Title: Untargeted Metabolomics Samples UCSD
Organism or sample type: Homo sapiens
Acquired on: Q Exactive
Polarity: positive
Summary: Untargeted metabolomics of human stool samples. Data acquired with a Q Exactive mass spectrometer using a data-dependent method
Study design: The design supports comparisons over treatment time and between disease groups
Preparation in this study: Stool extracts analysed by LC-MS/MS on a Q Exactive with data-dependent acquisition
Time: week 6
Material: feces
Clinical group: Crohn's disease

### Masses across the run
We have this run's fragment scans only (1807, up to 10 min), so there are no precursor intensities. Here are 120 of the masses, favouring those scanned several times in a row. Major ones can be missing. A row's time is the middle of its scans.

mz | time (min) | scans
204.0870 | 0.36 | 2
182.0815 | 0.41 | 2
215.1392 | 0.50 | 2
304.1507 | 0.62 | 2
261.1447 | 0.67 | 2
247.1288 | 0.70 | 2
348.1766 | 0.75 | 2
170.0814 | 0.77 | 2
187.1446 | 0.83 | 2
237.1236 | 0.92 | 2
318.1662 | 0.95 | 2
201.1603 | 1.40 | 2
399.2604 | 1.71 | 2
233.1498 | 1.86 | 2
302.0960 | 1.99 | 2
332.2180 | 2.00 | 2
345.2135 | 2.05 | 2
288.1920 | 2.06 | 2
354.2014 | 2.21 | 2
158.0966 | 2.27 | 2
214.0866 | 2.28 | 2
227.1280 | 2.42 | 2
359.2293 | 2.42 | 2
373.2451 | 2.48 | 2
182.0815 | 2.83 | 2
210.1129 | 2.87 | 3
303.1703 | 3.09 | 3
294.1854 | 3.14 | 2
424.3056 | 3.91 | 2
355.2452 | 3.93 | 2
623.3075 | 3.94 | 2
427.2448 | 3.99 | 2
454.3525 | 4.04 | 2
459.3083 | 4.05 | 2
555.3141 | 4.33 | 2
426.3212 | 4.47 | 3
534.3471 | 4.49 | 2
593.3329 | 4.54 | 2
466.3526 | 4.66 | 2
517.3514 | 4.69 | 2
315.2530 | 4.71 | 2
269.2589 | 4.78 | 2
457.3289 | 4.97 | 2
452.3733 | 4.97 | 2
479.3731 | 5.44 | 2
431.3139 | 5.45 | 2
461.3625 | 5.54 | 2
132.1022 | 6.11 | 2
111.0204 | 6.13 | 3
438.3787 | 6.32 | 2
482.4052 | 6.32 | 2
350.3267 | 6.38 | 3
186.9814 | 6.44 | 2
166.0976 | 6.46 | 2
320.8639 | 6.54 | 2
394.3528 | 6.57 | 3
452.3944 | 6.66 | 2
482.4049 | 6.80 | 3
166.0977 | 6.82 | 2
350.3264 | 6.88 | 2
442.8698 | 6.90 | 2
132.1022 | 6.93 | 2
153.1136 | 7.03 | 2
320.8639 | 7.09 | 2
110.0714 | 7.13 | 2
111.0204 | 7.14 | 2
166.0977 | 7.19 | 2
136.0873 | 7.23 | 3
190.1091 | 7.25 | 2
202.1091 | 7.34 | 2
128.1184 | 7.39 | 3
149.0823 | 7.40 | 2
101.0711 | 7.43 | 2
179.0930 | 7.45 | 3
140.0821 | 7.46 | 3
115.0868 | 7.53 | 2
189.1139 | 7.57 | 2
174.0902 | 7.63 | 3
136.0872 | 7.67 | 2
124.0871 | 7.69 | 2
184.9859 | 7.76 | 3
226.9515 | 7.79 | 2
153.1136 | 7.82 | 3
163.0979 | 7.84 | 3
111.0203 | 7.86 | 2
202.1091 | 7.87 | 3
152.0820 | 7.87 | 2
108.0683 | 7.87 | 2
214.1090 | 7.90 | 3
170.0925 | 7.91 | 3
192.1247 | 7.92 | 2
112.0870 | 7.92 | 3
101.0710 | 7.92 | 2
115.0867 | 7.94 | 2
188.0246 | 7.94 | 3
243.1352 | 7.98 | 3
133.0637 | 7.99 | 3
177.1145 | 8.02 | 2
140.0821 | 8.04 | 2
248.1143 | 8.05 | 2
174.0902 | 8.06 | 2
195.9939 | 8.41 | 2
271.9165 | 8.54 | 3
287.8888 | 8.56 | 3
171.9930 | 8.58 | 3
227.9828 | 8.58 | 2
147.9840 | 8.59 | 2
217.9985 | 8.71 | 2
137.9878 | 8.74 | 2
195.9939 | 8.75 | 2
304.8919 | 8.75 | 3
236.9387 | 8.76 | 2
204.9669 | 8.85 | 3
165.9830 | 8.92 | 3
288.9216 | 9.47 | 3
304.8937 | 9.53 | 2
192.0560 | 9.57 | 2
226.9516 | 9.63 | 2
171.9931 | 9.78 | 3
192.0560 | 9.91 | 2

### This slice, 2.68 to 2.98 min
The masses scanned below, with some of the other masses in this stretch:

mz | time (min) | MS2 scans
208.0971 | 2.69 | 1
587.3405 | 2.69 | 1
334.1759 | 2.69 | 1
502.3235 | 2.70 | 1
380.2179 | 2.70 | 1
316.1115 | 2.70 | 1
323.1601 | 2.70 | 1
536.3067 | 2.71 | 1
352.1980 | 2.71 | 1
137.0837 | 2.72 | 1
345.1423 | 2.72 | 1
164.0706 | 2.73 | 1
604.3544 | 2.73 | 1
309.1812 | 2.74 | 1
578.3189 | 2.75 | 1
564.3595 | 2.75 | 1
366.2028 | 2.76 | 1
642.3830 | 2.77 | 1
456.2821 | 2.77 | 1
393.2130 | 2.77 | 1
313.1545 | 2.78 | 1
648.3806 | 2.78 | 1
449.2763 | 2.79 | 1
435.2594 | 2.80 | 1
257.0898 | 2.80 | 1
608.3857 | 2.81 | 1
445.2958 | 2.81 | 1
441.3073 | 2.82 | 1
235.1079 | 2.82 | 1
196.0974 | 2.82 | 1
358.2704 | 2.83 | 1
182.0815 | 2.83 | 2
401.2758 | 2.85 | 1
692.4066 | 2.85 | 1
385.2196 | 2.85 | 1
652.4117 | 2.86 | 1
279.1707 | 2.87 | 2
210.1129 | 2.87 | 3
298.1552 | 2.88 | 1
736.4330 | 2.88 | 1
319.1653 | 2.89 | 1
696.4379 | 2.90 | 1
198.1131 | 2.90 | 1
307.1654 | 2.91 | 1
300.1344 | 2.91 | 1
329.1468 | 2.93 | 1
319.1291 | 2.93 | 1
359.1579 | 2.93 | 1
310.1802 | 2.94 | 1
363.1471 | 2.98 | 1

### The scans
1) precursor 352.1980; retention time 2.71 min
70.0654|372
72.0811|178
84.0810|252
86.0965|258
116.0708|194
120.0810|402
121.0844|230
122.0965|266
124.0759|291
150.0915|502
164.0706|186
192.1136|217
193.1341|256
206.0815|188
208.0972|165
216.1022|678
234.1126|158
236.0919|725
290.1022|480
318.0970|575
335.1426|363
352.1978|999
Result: Small ions: 150.0915 C9H12NO+, 124.0759 C7H10NO+, 122.0965 C8H12N+, 120.0810 C8H10N+, 116.0708 C5H10NO2+, 86.0965 C5H12N+, 84.0810 C5H10N+, 72.0811 C4H10N+, 70.0654 C4H8N+. Formula: undetermined. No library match.

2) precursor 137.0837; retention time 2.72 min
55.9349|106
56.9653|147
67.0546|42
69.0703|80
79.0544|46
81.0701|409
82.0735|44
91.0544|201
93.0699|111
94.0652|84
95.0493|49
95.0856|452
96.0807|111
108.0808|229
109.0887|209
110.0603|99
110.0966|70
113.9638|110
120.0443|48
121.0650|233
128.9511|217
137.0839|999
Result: Mass differences fit CO to 109.0887. Small ions: 121.0650 C8H9O+, 110.0603 C6H8NO+, 108.0808 C7H10N+, 96.0807 C6H10N+, 95.0856 C7H11+, 95.0493 C6H7O+, 94.0652 C6H8N+, 93.0699 C7H9+, 91.0544 C7H7+, 81.0701 C6H9+, 79.0544 C6H7+, 69.0703 C5H9+, 67.0546 C5H7+. Formula: undetermined. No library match.

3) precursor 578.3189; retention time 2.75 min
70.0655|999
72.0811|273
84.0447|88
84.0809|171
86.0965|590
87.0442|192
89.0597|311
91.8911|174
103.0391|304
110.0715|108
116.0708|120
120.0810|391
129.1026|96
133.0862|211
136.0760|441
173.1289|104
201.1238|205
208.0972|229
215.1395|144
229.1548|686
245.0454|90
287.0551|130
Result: Likely formula C28H43N5O8 ([M+H]+, ion C28H44N5O8+).
Peak assignments:
  m/z 287.0551 C15H11O6+
  m/z 229.1548 C11H21N2O3+
  m/z 215.1395 C10H19N2O3+
  m/z 208.0972 C11H14NO3+
  m/z 201.1238 C9H17N2O3+
  m/z 173.1289 C8H17N2O2+
  m/z 136.0760 C8H10NO+
  m/z 129.1026 C6H13N2O+
  m/z 120.0810 C8H10N+
  m/z 116.0708 C5H10NO2+
  m/z 110.0715 C5H8N3+
  m/z 103.0391 C4H7O3+
  m/z 87.0442 C4H7O2+
  m/z 86.0965 C5H12N+
  m/z 84.0809 C5H10N+
  m/z 84.0447 C4H6NO+
  m/z 72.0811 C4H10N+
  m/z 70.0655 C4H8N+

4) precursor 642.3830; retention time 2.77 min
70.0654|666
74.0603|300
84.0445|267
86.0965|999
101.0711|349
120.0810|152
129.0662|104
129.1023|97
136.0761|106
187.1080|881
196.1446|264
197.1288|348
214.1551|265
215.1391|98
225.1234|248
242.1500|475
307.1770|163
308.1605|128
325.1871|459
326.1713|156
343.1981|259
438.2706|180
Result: Likely formula C29H51N7O9 ([M+H]+, ion C29H52N7O9+). Class: Carboxylic acids and derivatives.
Peak assignments:
  m/z 343.1981 C15H27N4O5+
  m/z 326.1713 C15H24N3O5+
  m/z 308.1605 C15H22N3O4+
  m/z 307.1770 C15H23N4O3+
  m/z 242.1500 C11H20N3O3+
  m/z 225.1234 C11H17N2O3+
  m/z 215.1391 C10H19N2O3+
  m/z 214.1551 C10H20N3O2+
  m/z 197.1288 C10H17N2O2+
  m/z 196.1446 C10H18N3O+
  m/z 187.1080 C8H15N2O3+
  m/z 136.0761 C8H10NO+
  m/z 129.1023 C6H13N2O+
  m/z 129.0662 C5H9N2O2+
  m/z 120.0810 C8H10N+
  m/z 101.0711 C4H9N2O+
  m/z 86.0965 C5H12N+
  m/z 84.0445 C4H6NO+
  m/z 74.0603 C3H8NO+
  m/z 70.0654 C4H8N+

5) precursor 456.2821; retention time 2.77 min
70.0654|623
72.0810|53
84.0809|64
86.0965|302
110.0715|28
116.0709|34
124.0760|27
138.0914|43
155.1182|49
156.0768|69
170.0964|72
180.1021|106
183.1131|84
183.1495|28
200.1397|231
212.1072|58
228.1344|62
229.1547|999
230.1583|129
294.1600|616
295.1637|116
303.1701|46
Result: Likely formula C21H37N5O6 ([M+H]+, ion C21H38N5O6+). Class: Polypeptides.
Peak assignments:
  m/z 294.1600 C18H20N3O+
  m/z 229.1547 C11H21N2O3+
  m/z 228.1344 C10H18N3O3+
  m/z 212.1072 C14H14NO+
  m/z 200.1397 C9H18N3O2+
  m/z 183.1131 C9H15N2O2+
  m/z 180.1021 C10H14NO2+
  m/z 170.0964 C12H12N+
  m/z 156.0768 C6H10N3O2+
  m/z 155.1182 C8H15N2O+
  m/z 138.0914 C8H12NO+
  m/z 86.0965 C5H12N+
  m/z 84.0809 C5H10N+
  m/z 72.0810 C4H10N+
  m/z 70.0654 C4H8N+

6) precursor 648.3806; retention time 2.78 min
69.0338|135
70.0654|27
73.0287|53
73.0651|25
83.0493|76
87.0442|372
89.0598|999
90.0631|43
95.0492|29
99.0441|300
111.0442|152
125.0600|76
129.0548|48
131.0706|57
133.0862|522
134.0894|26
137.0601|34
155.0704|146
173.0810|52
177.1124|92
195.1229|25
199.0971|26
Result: Likely formula C28H54O15 ([M+NH4]+, ion C28H58NO15+).
Peak assignments:
  m/z 177.1124 C8H17O4+
  m/z 173.0810 C8H13O4+
  m/z 155.0704 C8H11O3+
  m/z 133.0862 C6H13O3+
  m/z 131.0706 C6H11O3+
  m/z 129.0548 C6H9O3+
  m/z 125.0600 C7H9O2+
  m/z 111.0442 C6H7O2+
  m/z 99.0441 C5H7O2+
  m/z 89.0598 C4H9O2+
  m/z 87.0442 C4H7O2+
  m/z 83.0493 C5H7O+
  m/z 73.0287 C3H5O2+
  m/z 69.0338 C4H5O+
Candidates for C28H54O15 [M+NH4]+, with the chance of each:
  OCCOCCOCCOCCOCCOCCOC1COC2C(OCCOCCOCCOCCOCCO)COC12 (in silico) (0.14)
  none of these (0.86)

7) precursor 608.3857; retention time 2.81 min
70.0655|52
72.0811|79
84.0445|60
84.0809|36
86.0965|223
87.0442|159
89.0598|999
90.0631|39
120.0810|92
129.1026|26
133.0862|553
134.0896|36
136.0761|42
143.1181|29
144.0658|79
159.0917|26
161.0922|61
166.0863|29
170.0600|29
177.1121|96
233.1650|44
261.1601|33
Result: Ion formula C26H58NO14+; adduct and structure open. Class: Organooxygen compounds.
Peak assignments:
  m/z 177.1121 C8H17O4+
  m/z 133.0862 C6H13O3+
  m/z 89.0598 C4H9O2+
  m/z 87.0442 C4H7O2+

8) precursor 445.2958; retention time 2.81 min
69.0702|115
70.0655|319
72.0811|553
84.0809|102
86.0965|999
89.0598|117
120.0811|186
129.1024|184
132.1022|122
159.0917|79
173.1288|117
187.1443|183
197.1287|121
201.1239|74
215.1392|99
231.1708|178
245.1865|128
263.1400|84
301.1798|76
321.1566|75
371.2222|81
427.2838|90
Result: Small ions: 173.1288 C8H17N2O2+, 159.0917 C10H11N2+, 132.1022 C6H14NO2+, 129.1024 C6H13N2O+, 120.0811 C8H10N+, 89.0598 C4H9O2+, 86.0965 C5H12N+, 84.0809 C5H10N+, 72.0811 C4H10N+, 70.0655 C4H8N+, 69.0702 C5H9+. Formula: undetermined. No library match.

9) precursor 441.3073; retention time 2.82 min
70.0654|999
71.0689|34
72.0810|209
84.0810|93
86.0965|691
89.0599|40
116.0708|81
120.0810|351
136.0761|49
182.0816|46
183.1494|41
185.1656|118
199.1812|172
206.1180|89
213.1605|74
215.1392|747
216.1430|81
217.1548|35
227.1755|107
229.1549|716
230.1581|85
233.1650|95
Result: Likely formula C22H40N4O5 ([M+H]+, ion C22H41N4O5+).
Peak assignments:
  m/z 233.1650 C14H21N2O+
  m/z 229.1549 C11H21N2O3+
  m/z 227.1755 C12H23N2O2+
  m/z 215.1392 C10H19N2O3+
  m/z 213.1605 C11H21N2O2+
  m/z 206.1180 C12H16NO2+
  m/z 199.1812 C11H23N2O+
  m/z 185.1656 C10H21N2O+
  m/z 183.1494 C10H19N2O+
  m/z 182.0816 C9H12NO3+
  m/z 136.0761 C8H10NO+
  m/z 120.0810 C8H10N+
  m/z 116.0708 C5H10NO2+
  m/z 86.0965 C5H12N+
  m/z 84.0810 C5H10N+
  m/z 72.0810 C4H10N+
  m/z 70.0654 C4H8N+

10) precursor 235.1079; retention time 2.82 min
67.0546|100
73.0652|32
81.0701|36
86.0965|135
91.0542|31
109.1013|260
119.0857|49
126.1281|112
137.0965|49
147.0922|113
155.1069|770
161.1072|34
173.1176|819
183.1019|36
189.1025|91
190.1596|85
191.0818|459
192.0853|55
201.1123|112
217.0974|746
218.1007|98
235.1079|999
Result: Likely formula C12H14N2O3 ([M+H]+, ion C12H15N2O3+).

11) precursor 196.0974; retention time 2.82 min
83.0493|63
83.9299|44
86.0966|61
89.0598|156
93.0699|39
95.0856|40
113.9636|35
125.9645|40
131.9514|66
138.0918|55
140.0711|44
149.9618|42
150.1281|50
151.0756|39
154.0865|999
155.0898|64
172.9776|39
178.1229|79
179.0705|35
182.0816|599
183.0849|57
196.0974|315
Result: Tentative composition C10H14NO3+. A better scan would help confirm this.
Peak assignments:
  m/z 196.0974 precursor
  m/z 182.0816 C9H12NO3+ loss of CH2
  m/z 154.0865 C8H12NO2+ loss of C2H2O
  m/z 140.0711 C7H10NO2+ loss of C3H4O
  m/z 138.0918 C8H12NO+ loss of C2H2O2
  m/z 89.0598 C4H9O2+ loss of C6H5NO
  m/z 83.0493 C5H7O+ loss of C5H7NO2

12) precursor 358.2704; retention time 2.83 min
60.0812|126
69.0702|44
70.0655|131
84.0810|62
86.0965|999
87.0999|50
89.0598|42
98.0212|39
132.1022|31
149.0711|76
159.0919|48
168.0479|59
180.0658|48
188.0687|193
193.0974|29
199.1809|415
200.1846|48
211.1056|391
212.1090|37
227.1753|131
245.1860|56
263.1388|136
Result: Likely formula C18H35N3O4 ([M+H]+, ion C18H36N3O4+).
Peak assignments:
  m/z 245.1860 C12H25N2O3+ loss of C6H11NO
  m/z 227.1753 C12H23N2O2+ loss of C6H13NO2
  m/z 199.1809 C11H23N2O+ loss of C7H13NO3
  m/z 180.0658 C9H10NO3+
  m/z 159.0919 C10H11N2+
  m/z 149.0711 C8H9N2O+
  m/z 86.0965 C5H12N+
  m/z 84.0810 C5H10N+
  m/z 70.0655 C4H8N+
  m/z 69.0702 C5H9+
  m/z 60.0812 C3H10N+

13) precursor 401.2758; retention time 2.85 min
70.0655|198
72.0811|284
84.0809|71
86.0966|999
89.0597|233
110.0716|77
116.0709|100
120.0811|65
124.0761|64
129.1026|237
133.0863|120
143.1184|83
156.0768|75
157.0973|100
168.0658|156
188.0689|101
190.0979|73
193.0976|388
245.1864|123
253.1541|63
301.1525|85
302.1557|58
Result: Tentative composition C19H37N4O5+.
Peak assignments:
  m/z 253.1541 C13H21N2O3+ loss of C6H16N2O2
  m/z 245.1864 C12H25N2O3+ loss of C7H12N2O2
  m/z 193.0976 C10H13N2O2+
  m/z 190.0979 C10H12N3O+
  m/z 168.0658 C8H10NO3+
  m/z 157.0973 C7H13N2O2+
  m/z 156.0768 C6H10N3O2+
  m/z 143.1184 C7H15N2O+
  m/z 129.1026 C6H13N2O+
  m/z 124.0761 C7H10NO+
  m/z 120.0811 C8H10N+
  m/z 116.0709 C5H10NO2+
  m/z 110.0716 C5H8N3+
  m/z 86.0966 C5H12N+
  m/z 84.0809 C5H10N+
  m/z 72.0811 C4H10N+
  m/z 70.0655 C4H8N+

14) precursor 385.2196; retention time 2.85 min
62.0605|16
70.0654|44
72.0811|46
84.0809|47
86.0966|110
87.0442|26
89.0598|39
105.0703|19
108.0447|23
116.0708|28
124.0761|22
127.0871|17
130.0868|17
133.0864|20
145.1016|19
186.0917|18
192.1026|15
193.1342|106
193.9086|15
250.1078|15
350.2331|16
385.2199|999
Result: Small ions: 145.1016 C11H13+, 133.0864 C6H13O3+, 130.0868 C6H12NO2+, 127.0871 C6H11N2O+, 124.0761 C7H10NO+, 116.0708 C5H10NO2+, 108.0447 C6H6NO+, 105.0703 C8H9+, 89.0598 C4H9O2+, 87.0442 C4H7O2+, 86.0966 C5H12N+, 84.0809 C5H10N+, 72.0811 C4H10N+, 70.0654 C4H8N+, 62.0605 C2H8NO+. Candidate ion formulas, none certain: C16H29N6O5+, score 0.36. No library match.

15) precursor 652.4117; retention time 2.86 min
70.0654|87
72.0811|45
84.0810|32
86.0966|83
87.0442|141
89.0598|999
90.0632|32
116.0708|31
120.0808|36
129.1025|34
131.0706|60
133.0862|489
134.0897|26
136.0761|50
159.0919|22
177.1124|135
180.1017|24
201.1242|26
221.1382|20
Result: Likely HO-PEG14-OH, OCCOCCOCCOCCOCCOCCOCCOCCOCCOCCOCCOCCOCCOCCO (C28H58O15, [M+NH4]+). Class: Organooxygen compounds.
Peak assignments:
  m/z 177.1124 C8H17O4+ from *CCOCCOCCOCCO
  m/z 133.0862 C6H13O3+ from *CCOCCOCCO
  m/z 131.0706 C6H11O3+
  m/z 89.0598 C4H9O2+ from *CCOCCO
  m/z 87.0442 C4H7O2+
Candidates for C28H58O15 [M+NH4]+, with the chance of each:
  HO-PEG14-OH, OCCOCCOCCOCCOCCOCCOCCOCCOCCOCCOCCOCCOCCOCCO (0.83)
  none of these (0.17)

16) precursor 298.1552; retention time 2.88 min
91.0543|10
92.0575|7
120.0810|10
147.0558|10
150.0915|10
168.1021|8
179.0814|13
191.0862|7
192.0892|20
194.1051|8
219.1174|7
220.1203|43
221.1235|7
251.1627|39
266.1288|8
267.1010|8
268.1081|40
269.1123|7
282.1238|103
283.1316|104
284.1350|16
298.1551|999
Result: [M+H]+ of C17H19N3O2; best candidate, uncertain: COc1ccc2nc(Cc3ncc(C)c(OC)c3C)[nH]c2c1. Class: Benzimidazoles.
Peak assignments:
  m/z 298.1551 precursor
  m/z 283.1316 C16H17N3O2+•
  m/z 282.1238 C16H16N3O2+ loss of CH4
  m/z 268.1081 C15H14N3O2+ loss of C2H6
  m/z 266.1288 C16H16N3O+ loss of CH4O
  m/z 220.1203 C12H16N2O2+•
  m/z 192.0892 C10H12N2O2+•
  m/z 191.0862 C15H11+ loss of C2H9N3O2
  m/z 179.0814 C9H11N2O2+ loss of C8H9N
  m/z 168.1021 C9H14NO2+ loss of C8H6N2
  m/z 150.0915 C9H12NO+ loss of C8H8N2O
  m/z 147.0558 C8H7N2O+ loss of C9H13NO
  m/z 120.0810 C8H10N+ loss of C9H10N2O2
  m/z 91.0543 C7H7+
Candidates for C17H19N3O2 [M+H]+, with the chance of each:
  COc1ccc2nc(Cc3ncc(C)c(OC)c3C)[nH]c2c1 (0.62)
  none of these (0.38)

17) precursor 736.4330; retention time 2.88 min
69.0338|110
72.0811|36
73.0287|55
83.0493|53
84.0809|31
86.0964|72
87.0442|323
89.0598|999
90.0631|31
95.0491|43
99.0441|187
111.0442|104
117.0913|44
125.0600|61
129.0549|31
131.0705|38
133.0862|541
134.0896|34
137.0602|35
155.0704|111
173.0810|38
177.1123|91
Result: Likely formula C32H62O17 ([M+NH4]+, ion C32H66NO17+).
Peak assignments:
  m/z 177.1123 C8H17O4+
  m/z 155.0704 C8H11O3+
  m/z 133.0862 C6H13O3+
  m/z 125.0600 C7H9O2+
  m/z 117.0913 C6H13O2+
  m/z 111.0442 C6H7O2+
  m/z 99.0441 C5H7O2+
  m/z 95.0491 C6H7O+
  m/z 89.0598 C4H9O2+
  m/z 87.0442 C4H7O2+
  m/z 83.0493 C5H7O+
  m/z 73.0287 C3H5O2+
  m/z 69.0338 C4H5O+
Candidates for C32H62O17 [M+NH4]+, with the chance of each:
  OCCOCCOCCOCCOCCOCCOCCOC1COC2C(OCCOCCOCCOCCOCCOCCO)COC12 (in silico) (0.12)
  none of these (0.88)

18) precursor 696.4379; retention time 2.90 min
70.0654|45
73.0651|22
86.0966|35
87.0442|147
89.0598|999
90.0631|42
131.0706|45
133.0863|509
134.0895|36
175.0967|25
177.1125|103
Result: Likely HO-PEG15-OH, OCCOCCOCCOCCOCCOCCOCCOCCOCCOCCOCCOCCOCCOCCOCCO (C30H62O16, [M+NH4]+). Class: Organooxygen compounds.
Peak assignments:
  m/z 177.1125 C8H17O4+ from *CCOCCOCCOCCO
  m/z 133.0863 C6H13O3+ from *CCOCCOCCO
  m/z 131.0706 C6H11O3+
  m/z 89.0598 C4H9O2+ from *CCOCCO
  m/z 87.0442 C4H7O2+
Candidates for C30H62O16 [M+NH4]+, with the chance of each:
  HO-PEG15-OH, OCCOCCOCCOCCOCCOCCOCCOCCOCCOCCOCCOCCOCCOCCOCCO (0.88)
  none of these (0.12)

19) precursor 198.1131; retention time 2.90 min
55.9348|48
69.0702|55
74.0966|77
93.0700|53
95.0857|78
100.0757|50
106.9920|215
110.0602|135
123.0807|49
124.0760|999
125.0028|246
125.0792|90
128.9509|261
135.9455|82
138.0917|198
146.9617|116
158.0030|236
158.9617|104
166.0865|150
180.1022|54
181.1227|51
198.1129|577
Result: Likely formula C10H15NO3 ([M+H]+, ion C10H16NO3+).
Peak assignments:
  m/z 198.1129 precursor
  m/z 180.1022 C10H14NO2+ loss of H2O
  m/z 166.0865 C9H12NO2+ loss of CH4O
  m/z 138.0917 C8H12NO+ loss of C2H4O2
  m/z 124.0760 C7H10NO+ loss of C3H6O2
  m/z 123.0807 C8H11O+ loss of C2H5NO2
  m/z 110.0602 C6H8NO+ loss of C4H8O2
  m/z 100.0757 C5H10NO+ loss of C5H6O2
  m/z 95.0857 C7H11+ loss of C3H5NO3
  m/z 93.0700 C7H9+ loss of C3H7NO3
  m/z 74.0966 C4H12N+ loss of C6H4O3
  m/z 69.0702 C5H9+ loss of C5H7NO3
Candidates for C10H15NO3 [M+H]+, with the chance of each:
  2-Carbomethoxytropinone, COC(=O)C1C(=O)CC2CCC1N2C (0.08)
  (4-ethyl-1-methyl-5-oxo-2H-pyrrol-2-yl) propanoate, CCC(=O)OC1C=C(CC)C(=O)N1C (0.03)
  none of these (0.89)

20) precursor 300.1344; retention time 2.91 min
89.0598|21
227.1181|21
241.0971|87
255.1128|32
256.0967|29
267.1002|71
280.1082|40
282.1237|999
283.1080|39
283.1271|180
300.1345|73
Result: Ion formula C16H18N3O3+; adduct and structure open.
Peak assignments:
  m/z 300.1345 precursor
  m/z 282.1237 C16H16N3O2+ loss of H2O
  m/z 241.0971 C14H13N2O2+ loss of C2H5NO

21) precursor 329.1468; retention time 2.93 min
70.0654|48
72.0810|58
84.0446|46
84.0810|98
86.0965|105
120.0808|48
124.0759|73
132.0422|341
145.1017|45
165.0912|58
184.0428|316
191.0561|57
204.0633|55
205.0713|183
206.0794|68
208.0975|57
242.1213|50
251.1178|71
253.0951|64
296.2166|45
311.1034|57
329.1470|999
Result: Tentative composition C16H22N2NaO4+. A better scan would help confirm this.
Peak assignments:
  m/z 329.1470 precursor
  m/z 253.0951 C13H14N2NaO2+ loss of C3H8O2
  m/z 251.1178 C16H15N2O+
  m/z 208.0975 C11H14NO3+ loss of C5H8NNaO
  m/z 206.0794 C9H13NNaO3+ loss of C7H9NO
  m/z 205.0713 C9H12NNaO3+•
  m/z 204.0633 C9H11NNaO3+ loss of C7H11NO
  m/z 191.0561 C8H10NNaO3+•
  m/z 165.0912 C10H13O2+ loss of C6H9N2NaO2
  m/z 145.1017 C11H13+ loss of C5H9N2NaO4
  m/z 132.0422 C6H7NNaO+ loss of C10H15NO3
  m/z 124.0759 C7H10NO+
  m/z 120.0808 C8H10N+
  m/z 86.0965 C5H12N+
  m/z 84.0810 C5H10N+
  m/z 84.0446 C4H6NO+
  m/z 72.0810 C4H10N+
  m/z 70.0654 C4H8N+

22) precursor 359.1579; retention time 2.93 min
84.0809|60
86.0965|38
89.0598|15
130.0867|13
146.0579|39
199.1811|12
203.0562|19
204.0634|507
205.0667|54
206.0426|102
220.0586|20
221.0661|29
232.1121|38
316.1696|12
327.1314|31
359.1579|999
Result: Tentative composition C17H24N2NaO5+.
Peak assignments:
  m/z 359.1579 precursor
  m/z 327.1314 C16H20N2NaO4+ loss of CH4O
  m/z 206.0426 C8H9NNaO4+ loss of C9H15NO
  m/z 204.0634 C9H11NNaO3+ loss of C8H13NO2
  m/z 146.0579 C7H9NNaO+
  m/z 86.0965 C5H12N+
  m/z 84.0809 C5H10N+

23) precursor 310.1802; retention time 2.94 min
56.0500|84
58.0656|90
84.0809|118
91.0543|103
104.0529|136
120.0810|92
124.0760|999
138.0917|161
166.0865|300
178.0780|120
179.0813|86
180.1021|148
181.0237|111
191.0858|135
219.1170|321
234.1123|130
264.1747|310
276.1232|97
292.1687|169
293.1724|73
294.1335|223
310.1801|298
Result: Ion formula C20H24NO2+; adduct and structure open.
Peak assignments:
  m/z 310.1801 precursor
  m/z 264.1747 C19H22N+ loss of CH2O2
  m/z 219.1170 C17H15+ loss of C3H9NO2
  m/z 191.0858 C15H11+ loss of C5H13NO2
  m/z 180.1021 C10H14NO2+ loss of C10H10
  m/z 178.0780 C14H10+•
  m/z 166.0865 C9H12NO2+ loss of C11H12
  m/z 138.0917 C8H12NO+ loss of C12H12O
  m/z 124.0760 C7H10NO+ loss of C13H14O
  m/z 120.0810 C8H10N+ loss of C12H14O2
  m/z 91.0543 C7H7+
  m/z 84.0809 C5H10N+
  m/z 58.0656 C3H8N+
  m/z 56.0500 C3H6N+

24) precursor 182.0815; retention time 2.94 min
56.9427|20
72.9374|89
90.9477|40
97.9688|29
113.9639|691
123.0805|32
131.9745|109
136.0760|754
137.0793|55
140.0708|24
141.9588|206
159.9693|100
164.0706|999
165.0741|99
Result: Likely formula C9H11NO3 ([M+H]+, ion C9H12NO3+).
Peak assignments:
  m/z 164.0706 C9H10NO2+ loss of H2O
  m/z 136.0760 C8H10NO+ loss of CH2O2

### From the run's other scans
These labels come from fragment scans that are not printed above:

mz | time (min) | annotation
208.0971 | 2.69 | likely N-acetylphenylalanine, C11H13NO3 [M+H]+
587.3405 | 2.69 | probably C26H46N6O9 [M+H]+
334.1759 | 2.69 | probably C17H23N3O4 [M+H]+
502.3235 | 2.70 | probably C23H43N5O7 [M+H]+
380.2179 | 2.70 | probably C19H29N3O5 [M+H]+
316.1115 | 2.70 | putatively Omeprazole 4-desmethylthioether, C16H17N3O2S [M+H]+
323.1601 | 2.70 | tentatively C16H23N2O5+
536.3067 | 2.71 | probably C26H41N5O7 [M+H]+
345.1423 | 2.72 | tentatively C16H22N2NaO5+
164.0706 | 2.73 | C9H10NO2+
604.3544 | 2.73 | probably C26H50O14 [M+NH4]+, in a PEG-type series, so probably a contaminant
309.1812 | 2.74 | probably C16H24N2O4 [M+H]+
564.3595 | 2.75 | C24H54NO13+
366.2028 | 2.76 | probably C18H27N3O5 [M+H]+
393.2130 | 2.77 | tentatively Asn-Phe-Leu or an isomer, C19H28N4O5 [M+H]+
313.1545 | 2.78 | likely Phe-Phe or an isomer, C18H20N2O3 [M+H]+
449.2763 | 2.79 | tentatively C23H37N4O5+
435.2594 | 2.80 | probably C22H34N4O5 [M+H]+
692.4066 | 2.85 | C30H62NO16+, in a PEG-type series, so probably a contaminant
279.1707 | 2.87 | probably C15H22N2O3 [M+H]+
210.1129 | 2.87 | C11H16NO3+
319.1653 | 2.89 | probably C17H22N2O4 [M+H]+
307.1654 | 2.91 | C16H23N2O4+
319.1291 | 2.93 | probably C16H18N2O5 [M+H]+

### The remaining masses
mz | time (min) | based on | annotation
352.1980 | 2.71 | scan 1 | unknown
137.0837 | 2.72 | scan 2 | unknown
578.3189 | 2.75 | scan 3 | probably C28H43N5O8 [M+H]+
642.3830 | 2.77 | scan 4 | probably C29H51N7O9 [M+H]+
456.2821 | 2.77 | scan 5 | probably C21H37N5O6 [M+H]+
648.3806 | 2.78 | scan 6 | probably C28H54O15 [M+NH4]+, in a PEG-type series, so probably a contaminant
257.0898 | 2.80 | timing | probably [M+Na]+ of the molecule that gives 235.1079 (C12H14N2O3)
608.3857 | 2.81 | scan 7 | C26H58NO14+
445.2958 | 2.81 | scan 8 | unknown
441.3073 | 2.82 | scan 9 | probably C22H40N4O5 [M+H]+
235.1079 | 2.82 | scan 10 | probably C12H14N2O3 [M+H]+
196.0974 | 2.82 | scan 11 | tentatively C10H14NO3+
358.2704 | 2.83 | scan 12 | probably C18H35N3O4 [M+H]+
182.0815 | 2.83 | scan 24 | probably C9H11NO3 [M+H]+
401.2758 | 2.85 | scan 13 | tentatively C19H37N4O5+
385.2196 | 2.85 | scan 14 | unknown
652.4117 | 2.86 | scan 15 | likely HO-PEG14-OH, C28H58O15 [M+NH4]+, usually a lab contaminant
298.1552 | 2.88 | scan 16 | tentatively COc1ccc2nc(Cc3ncc(C)c(OC)c3C)[nH]c2c1, C17H19N3O2 [M+H]+
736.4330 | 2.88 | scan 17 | probably C32H62O17 [M+NH4]+, in a PEG-type series, so probably a contaminant
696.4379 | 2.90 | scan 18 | likely HO-PEG15-OH, C30H62O16 [M+NH4]+, usually a lab contaminant
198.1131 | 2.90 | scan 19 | probably C10H15NO3 [M+H]+
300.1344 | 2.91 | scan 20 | C16H18N3O3+
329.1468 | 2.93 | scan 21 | tentatively C16H22N2NaO4+
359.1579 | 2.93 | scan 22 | tentatively C17H24N2NaO5+
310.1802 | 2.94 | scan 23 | C20H24NO2+
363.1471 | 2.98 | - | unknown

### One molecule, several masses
- At 2.82 min, 2 masses probably come from one molecule, C12H14N2O3: 235.1079 [M+H]+ and 257.0898 [M+Na]+.